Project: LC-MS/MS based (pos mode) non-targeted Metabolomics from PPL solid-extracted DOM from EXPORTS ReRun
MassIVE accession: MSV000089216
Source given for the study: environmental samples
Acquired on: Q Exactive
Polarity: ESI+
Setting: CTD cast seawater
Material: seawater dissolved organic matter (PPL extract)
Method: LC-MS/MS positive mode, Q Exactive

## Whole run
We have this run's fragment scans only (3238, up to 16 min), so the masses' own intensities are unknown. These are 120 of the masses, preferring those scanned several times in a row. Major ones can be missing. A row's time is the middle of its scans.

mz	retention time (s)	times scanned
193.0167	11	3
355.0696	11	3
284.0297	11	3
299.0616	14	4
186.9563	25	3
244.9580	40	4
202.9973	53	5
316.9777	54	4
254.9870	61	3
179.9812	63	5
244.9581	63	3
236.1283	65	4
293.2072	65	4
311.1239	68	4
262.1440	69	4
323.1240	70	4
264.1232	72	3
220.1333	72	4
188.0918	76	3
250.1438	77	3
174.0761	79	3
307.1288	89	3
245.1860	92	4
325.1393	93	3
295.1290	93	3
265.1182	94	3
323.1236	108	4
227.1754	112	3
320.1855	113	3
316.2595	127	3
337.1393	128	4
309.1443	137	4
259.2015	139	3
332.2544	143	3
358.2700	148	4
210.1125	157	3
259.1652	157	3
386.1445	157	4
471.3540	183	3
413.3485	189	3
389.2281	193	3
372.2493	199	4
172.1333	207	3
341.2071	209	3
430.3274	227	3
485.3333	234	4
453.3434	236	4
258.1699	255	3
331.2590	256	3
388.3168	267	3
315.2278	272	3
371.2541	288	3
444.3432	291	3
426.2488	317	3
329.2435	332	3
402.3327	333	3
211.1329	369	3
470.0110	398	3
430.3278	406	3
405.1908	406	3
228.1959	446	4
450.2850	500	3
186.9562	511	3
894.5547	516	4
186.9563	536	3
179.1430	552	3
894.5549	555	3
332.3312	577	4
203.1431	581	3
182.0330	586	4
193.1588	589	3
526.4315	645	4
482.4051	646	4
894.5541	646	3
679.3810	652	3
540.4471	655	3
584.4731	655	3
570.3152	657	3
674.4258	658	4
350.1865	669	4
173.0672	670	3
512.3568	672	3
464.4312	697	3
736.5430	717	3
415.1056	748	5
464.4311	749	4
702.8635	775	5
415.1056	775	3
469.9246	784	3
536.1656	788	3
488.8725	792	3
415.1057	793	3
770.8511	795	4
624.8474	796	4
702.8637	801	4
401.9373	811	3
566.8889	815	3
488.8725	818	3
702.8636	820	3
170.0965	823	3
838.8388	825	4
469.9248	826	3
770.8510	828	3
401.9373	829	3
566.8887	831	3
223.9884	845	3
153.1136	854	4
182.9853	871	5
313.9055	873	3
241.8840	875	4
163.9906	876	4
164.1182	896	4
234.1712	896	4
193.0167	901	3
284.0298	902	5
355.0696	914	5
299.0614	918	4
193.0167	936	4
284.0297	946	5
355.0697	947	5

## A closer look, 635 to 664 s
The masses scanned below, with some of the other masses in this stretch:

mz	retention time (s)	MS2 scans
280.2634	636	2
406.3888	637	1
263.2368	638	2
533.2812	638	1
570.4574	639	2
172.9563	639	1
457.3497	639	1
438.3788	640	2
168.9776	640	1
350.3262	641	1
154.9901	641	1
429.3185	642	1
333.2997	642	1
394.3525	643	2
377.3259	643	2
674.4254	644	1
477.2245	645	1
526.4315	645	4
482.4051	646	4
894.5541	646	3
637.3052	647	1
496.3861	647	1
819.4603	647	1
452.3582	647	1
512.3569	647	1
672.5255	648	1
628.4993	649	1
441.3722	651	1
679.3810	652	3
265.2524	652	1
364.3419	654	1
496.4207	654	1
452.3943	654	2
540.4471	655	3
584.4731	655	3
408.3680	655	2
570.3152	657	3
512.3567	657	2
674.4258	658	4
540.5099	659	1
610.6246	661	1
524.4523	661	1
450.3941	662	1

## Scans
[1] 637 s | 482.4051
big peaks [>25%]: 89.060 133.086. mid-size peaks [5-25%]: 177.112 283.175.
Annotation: Ion C25H56NO7+, likely [M+NH4]+ of C25H52O7; structure open. Likely class: Organooxygen compounds.
Peaks:
- 283.175: C12H27O7+
Ranked candidates for C25H52O7 [M+NH4]+:
- CCCCCCCCCCCCCOCCOCCOCCOCCOCCOCCO, p=27%
- CCCCCCCCCCCC(C)OCCOCCOCCOCCOCCOCCO (in silico), p=8%
- none of these, p=65%

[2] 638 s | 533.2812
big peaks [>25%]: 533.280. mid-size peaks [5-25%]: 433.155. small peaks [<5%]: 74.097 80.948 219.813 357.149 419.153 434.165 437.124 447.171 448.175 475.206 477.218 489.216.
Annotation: Composition C35H37N2O3+; not identified further.

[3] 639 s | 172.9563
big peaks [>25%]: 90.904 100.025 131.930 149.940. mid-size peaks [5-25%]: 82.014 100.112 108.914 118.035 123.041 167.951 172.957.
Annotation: Likely inorganic or metal-containing ion.

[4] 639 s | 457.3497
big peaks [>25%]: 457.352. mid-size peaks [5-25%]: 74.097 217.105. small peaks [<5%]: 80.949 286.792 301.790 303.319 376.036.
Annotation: Ion C24H50NaO6+, likely [M+Na]+ of C24H50O6; structure open.

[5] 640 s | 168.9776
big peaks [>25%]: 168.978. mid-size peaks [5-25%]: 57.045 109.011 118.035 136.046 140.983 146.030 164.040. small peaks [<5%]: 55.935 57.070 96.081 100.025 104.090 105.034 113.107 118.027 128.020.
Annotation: [M+H]+ of C7H4OS2; best candidate, uncertain: 1,2-benzodithiol-3-one, O=c1ssc2ccccc12.

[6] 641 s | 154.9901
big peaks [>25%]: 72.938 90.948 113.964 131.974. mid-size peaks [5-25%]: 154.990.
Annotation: Likely inorganic or metal-containing ion.

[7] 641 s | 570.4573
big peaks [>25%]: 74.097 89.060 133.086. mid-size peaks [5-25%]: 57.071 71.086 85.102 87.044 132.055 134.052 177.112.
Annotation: Tentative composition C29H64NO9+.
Peaks:
- 177.112: C8H17O4+
- 133.086: C6H13O3+
- 89.060: C4H9O2+
- 87.044: C4H7O2+
- 85.102: C6H13+
- 71.086: C5H11+
- 57.071: C4H9+

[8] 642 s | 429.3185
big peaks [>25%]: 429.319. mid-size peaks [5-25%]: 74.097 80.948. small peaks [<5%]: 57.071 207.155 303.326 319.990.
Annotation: Composition C22H46NaO6+; not identified further. Another ion of the same compound would help confirm this.

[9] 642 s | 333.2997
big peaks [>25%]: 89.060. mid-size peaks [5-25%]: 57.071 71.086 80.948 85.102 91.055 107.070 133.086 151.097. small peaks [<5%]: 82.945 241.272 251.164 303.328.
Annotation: Tentatively 2-[2-(2-tridecoxyethoxy)ethoxy]ethanol, CCCCCCCCCCCCCOCCOCCOCCO or a related isomer (C19H40O4, [M+H]+).
Peaks:
- 151.097: C6H15O4+
- 107.070: C4H11O3+
- 91.055: C7H7+
- 85.102: C6H13+
- 71.086: C5H11+
- 57.071: C4H9+

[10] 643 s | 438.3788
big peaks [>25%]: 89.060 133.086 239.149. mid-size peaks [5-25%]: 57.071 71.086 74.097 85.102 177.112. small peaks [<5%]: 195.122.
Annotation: Ion C23H52NO6+, likely [M+NH4]+ of C23H48O6; structure open.
Peaks:
- 239.149: C10H23O6+
- 85.102: C6H13+
- 71.086: C5H11+
- 57.071: C4H9+
Ranked candidates for C23H48O6 [M+NH4]+:
- 2-[2-[2-[2-(2-tridecoxyethoxy)ethoxy]ethoxy]ethoxy]ethanol, CCCCCCCCCCCCCOCCOCCOCCOCCOCCO, p=20%
- CCCCCCCCCCCC(C)OCCOCCOCCOCCOCCO (in silico), p=11%
- none of these, p=69%

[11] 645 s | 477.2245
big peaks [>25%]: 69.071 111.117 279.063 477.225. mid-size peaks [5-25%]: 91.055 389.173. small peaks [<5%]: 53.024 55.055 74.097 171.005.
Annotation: Tentatively CC(C)C(=O)OCC(C)(C)C(OC(=O)c1ccccc1C(=O)OCc1ccccc1)C(C)C or a related isomer (C27H34O6, [M+Na]+).
Peaks:
- 477.225: C27H34NaO6+ (precursor)
- 389.173: C23H26NaO4+
- 279.063: C15H12NaO4+
- 111.117: C8H15+
- 91.055: C7H7+
- 69.071: C5H9+
- 55.055: C4H7+

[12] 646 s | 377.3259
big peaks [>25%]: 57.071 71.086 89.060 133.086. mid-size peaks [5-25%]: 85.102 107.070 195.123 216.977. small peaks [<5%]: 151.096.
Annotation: Tentatively 2-[2-[2-(2-tridecoxyethoxy)ethoxy]ethoxy]ethanol, CCCCCCCCCCCCCOCCOCCOCCOCCO or a related isomer (C21H44O5, [M+H]+). Likely class: Organooxygen compounds.
Peaks:
- 195.123: C8H19O5+
- 151.096: C6H15O4+
- 107.070: C4H11O3+
- 85.102: C6H13+
- 71.086: C5H11+
- 57.071: C4H9+

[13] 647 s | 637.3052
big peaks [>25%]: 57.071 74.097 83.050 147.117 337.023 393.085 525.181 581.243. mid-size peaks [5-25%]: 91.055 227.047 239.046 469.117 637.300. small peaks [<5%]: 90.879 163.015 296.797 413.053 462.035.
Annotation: [M+H]+ of C33H50O8P2; best candidate, uncertain: CC(C)(C)c1ccc(OP2(=O)OCC3(CO2)COP(=O)(Oc2ccc(C(C)(C)C)cc2C(C)(C)C)OC3)c(C(C)(C)C)c1. Likely class: Organic phosphoric acids and derivatives.
Peaks:
- 637.300: C33H51O8P2+ (precursor)
- 581.243: C29H43O8P2+
- 525.181: C25H35O8P2+
- 239.046: C4H17O7P2+
- 227.047: C10H12O4P+
- 147.117: C11H15+
- 91.055: C7H7+
- 83.050: C5H7O+
- 57.071: C4H9+
Ranked candidates for C33H50O8P2 [M+H]+:
- CC(C)(C)c1ccc(OP2(=O)OCC3(CO2)COP(=O)(Oc2ccc(C(C)(C)C)cc2C(C)(C)C)OC3)c(C(C)(C)C)c1, p=65%
- none of these, p=35%

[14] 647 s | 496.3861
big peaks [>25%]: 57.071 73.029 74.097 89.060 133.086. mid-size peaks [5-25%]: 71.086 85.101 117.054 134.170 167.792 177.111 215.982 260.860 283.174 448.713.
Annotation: Tentative composition C25H54NO8+. A better scan would help confirm this.
Peaks:
- 133.086: C6H13O3+
- 117.054: C5H9O3+
- 89.060: C4H9O2+
- 85.101: C6H13+
- 73.029: C3H5O2+
- 71.086: C5H11+
- 57.071: C4H9+

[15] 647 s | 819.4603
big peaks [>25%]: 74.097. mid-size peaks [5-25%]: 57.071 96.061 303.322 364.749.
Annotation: By mass alone: 74.097 C4H12N+, 57.071 C4H9+. Formula: undetermined. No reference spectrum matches.

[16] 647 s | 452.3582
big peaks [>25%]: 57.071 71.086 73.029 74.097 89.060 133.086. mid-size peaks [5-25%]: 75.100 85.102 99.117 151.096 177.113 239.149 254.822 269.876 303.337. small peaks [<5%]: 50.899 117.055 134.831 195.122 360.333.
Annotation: Tentative composition C23H50NO7+.
Peaks:
- 239.149: C10H23O6+
- 177.113: C8H17O4+
- 133.086: C6H13O3+
- 117.055: C5H9O3+
- 99.117: C7H15+
- 89.060: C4H9O2+
- 85.102: C6H13+
- 73.029: C3H5O2+
- 71.086: C5H11+
- 57.071: C4H9+

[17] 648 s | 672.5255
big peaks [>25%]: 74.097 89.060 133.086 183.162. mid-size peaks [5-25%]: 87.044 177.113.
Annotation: Tentative composition C34H74NO11+.
Peaks:
- 177.113: C8H17O4+
- 133.086: C6H13O3+
- 89.060: C4H9O2+
- 87.044: C4H7O2+

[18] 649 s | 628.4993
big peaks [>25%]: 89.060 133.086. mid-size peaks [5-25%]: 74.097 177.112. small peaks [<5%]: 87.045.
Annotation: Tentatively CCCCCCCCCCCCCCOCCOCCOCCOCCOCCOCCOCCOCCOCCO or a related isomer (C32H66O10, [M+NH4]+). Likely class: Organooxygen compounds.
Peaks:
- 177.112: C8H17O4+
- 133.086: C6H13O3+
- 89.060: C4H9O2+
- 87.045: C4H7O2+

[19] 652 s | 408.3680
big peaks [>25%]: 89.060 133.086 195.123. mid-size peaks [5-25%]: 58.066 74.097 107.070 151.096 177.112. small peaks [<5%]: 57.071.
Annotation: Tentatively 2-[2-[2-(2-tetradecoxyethoxy)ethoxy]ethoxy]ethanol, CCCCCCCCCCCCCCOCCOCCOCCOCCO or a related isomer (C22H46O5, [M+NH4]+).
Peaks:
- 195.123: C8H19O5+
- 151.096: C6H15O4+
- 107.070: C4H11O3+
- 57.071: C4H9+

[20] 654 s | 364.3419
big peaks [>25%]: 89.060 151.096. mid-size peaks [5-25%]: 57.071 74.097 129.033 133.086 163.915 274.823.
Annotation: Ion C20H46NO4+, likely [M+NH4]+ of C20H42O4; structure open. Likely class: Organooxygen compounds.
Peaks:
- 151.096: C6H15O4+
- 57.071: C4H9+
Ranked candidates for C20H42O4 [M+NH4]+:
- 2-[2-(2-tetradecoxyethoxy)ethoxy]ethanol, CCCCCCCCCCCCCCOCCOCCOCCO, p=51%
- 2-[2-(2-tetradecan-2-yloxyethoxy)ethoxy]ethanol, CCCCCCCCCCCCC(C)OCCOCCOCCO, p=5%
- none of these, p=44%

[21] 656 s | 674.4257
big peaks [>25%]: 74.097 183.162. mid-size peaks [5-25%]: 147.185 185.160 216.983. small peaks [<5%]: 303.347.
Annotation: By mass alone: 74.097 C4H12N+. Candidate ion formulas, none certain: C38H60NO9+, score 0.31; C36H61NNaO9+, score 0.10. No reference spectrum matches.

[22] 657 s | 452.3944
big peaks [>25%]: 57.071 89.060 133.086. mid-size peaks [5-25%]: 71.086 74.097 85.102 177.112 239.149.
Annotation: Tentatively CCCCCCCCCCCCCCOCCOCCOCCOCCOCCO or a related isomer (C24H50O6, [M+NH4]+).
Peaks:
- 85.102: C6H13+
- 71.086: C5H11+
- 57.071: C4H9+

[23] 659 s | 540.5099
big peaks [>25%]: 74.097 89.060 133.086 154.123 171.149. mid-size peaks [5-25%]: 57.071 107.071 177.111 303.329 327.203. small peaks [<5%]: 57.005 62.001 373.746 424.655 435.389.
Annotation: By mass alone: 171.149 C9H19N2O+, 154.123 C9H16NO+, 133.086 C6H13O3+, 107.071 C4H11O3+, 89.060 C4H9O2+, 74.097 C4H12N+. Possible markers: 133.086 (polyethylene glycol unit), 89.060 (polyethylene glycol unit). Formula: undetermined. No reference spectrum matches.

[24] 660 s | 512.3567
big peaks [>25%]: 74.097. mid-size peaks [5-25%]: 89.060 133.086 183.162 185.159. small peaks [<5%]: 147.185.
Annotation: By mass alone: 133.086 C6H13O3+, 89.060 C4H9O2+, 74.097 C4H12N+. Possible markers: 89.060 (polyethylene glycol unit). Candidate ion formulas, none certain: C28H50NO7+, score 0.09. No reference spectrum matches.

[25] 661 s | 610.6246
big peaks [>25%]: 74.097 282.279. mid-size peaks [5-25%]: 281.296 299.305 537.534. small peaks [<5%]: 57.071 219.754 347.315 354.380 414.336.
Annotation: Candidate ion formulas, none certain: C38H80N3O2+, score 0.67. If right, neutral C38H79N3O2, [M+H]+. If C38H80N3O2+: assigned product ions: 282.279 C18H36NO+, 281.296 C18H37N2+, 74.097 C4H12N+, 57.071 C4H9+. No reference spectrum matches.

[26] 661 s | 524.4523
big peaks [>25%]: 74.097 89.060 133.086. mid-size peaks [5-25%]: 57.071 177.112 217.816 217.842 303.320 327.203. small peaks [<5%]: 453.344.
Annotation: Tentative composition C28H62NO7+.
Peaks:
- 57.071: C4H9+

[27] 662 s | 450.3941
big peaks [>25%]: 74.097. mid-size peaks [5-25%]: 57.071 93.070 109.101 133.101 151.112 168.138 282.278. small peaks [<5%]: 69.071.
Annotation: Tentative composition C28H52NO3+.
Peaks:
- 168.138: C10H18NO+
- 151.112: C10H15O+
- 133.101: C10H13+
- 109.101: C8H13+
- 93.070: C7H9+
- 74.097: C4H12N+
- 69.071: C5H9+
- 57.071: C4H9+

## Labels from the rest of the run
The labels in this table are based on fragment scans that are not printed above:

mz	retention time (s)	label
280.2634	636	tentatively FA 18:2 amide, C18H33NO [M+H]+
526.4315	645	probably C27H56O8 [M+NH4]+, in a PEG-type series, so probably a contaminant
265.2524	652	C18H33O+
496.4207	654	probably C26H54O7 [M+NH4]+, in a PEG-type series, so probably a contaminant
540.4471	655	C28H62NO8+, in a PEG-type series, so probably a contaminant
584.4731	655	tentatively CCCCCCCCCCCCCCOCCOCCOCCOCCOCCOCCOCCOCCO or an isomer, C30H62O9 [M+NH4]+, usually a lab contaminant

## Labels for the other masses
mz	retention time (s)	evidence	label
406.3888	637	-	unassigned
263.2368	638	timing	probably [M+H-NH3]+ of the molecule that gives 280.2634 (tentatively FA 18:2 amide)
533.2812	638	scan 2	probably C35H37N2O3+
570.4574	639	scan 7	tentatively C29H64NO9+, in a PEG-type series, so probably a contaminant
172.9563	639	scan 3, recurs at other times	probably an inorganic or metal-containing ion (perhaps background, or a peak's tail)
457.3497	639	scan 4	probably C24H50O6 [M+Na]+
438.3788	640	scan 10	probably C23H48O6 [M+NH4]+, in a PEG-type series, so probably a contaminant
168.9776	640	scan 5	tentatively 1,2-benzodithiol-3-one, C7H4OS2 [M+H]+
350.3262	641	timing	probably [M+NH4]+ of the molecule that gives 333.2997 (tentatively 2-[2-(2-tridecoxyethoxy)ethoxy]ethanol or an isomer), usually a lab contaminant
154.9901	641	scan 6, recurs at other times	probably an inorganic or metal-containing ion (perhaps background, or a peak's tail)
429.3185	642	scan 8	probably C22H46NaO6+
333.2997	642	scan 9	tentatively 2-[2-(2-tridecoxyethoxy)ethoxy]ethanol or an isomer, C19H40O4 [M+H]+, usually a lab contaminant
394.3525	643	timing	probably [M+NH4]+ of the molecule that gives 377.3259 (C21H44O5), usually a lab contaminant
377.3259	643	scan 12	tentatively 2-[2-[2-(2-tridecoxyethoxy)ethoxy]ethoxy]ethanol or an isomer, C21H44O5 [M+H]+, usually a lab contaminant
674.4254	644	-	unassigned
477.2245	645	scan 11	tentatively CC(C)C(=O)OCC(C)(C)C(OC(=O)c1ccccc1C(=O)OCc1ccccc1)C(C)C or an isomer, C27H34O6 [M+Na]+, usually a lab contaminant
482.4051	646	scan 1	probably C25H52O7 [M+NH4]+, in a PEG-type series, so probably a contaminant
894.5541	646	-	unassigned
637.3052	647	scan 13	tentatively CC(C)(C)c1ccc(OP2(=O)OCC3(CO2)COP(=O)(Oc2ccc(C(C)(C)C)cc2C(C)(C)C)OC3)c(C(C)(C)C)c1, C33H50O8P2 [M+H]+, usually a lab contaminant
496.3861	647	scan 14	tentatively C25H54NO8+
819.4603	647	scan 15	unassigned
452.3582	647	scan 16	tentatively C23H50NO7+
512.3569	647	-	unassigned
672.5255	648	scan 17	tentatively C34H74NO11+, in a PEG-type series, so probably a contaminant
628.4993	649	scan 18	tentatively CCCCCCCCCCCCCCOCCOCCOCCOCCOCCOCCOCCOCCOCCO or an isomer, C32H66O10 [M+NH4]+, usually a lab contaminant
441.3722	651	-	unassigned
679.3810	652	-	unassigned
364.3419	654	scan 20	probably C20H42O4 [M+NH4]+, in a PEG-type series, so probably a contaminant
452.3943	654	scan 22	tentatively CCCCCCCCCCCCCCOCCOCCOCCOCCOCCO or an isomer, C24H50O6 [M+NH4]+, usually a lab contaminant
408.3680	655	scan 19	tentatively 2-[2-[2-(2-tetradecoxyethoxy)ethoxy]ethoxy]ethanol or an isomer, C22H46O5 [M+NH4]+, usually a lab contaminant
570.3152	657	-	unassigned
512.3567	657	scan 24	unassigned
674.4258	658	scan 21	unassigned
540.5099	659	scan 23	unassigned
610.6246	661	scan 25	unassigned
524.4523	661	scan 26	tentatively C28H62NO7+
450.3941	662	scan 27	tentatively C28H52NO3+

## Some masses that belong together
- At 636 s, 2 masses probably come from one molecule, tentatively FA 18:2 amide (C18H33NO): 280.2634 [M+H]+ and 263.2368 [M+H-NH3]+.
- At 642 s, 2 masses probably come from one molecule, tentatively 2-[2-(2-tridecoxyethoxy)ethoxy]ethanol or an isomer (C19H40O4), usually a lab contaminant: 333.2997 [M+H]+ and 350.3262 [M+NH4]+.
- At 643 s, 2 masses probably come from one molecule, tentatively 2-[2-[2-(2-tridecoxyethoxy)ethoxy]ethoxy]ethanol or an isomer (C21H44O5), usually a lab contaminant: 377.3259 [M+H]+ and 394.3525 [M+NH4]+.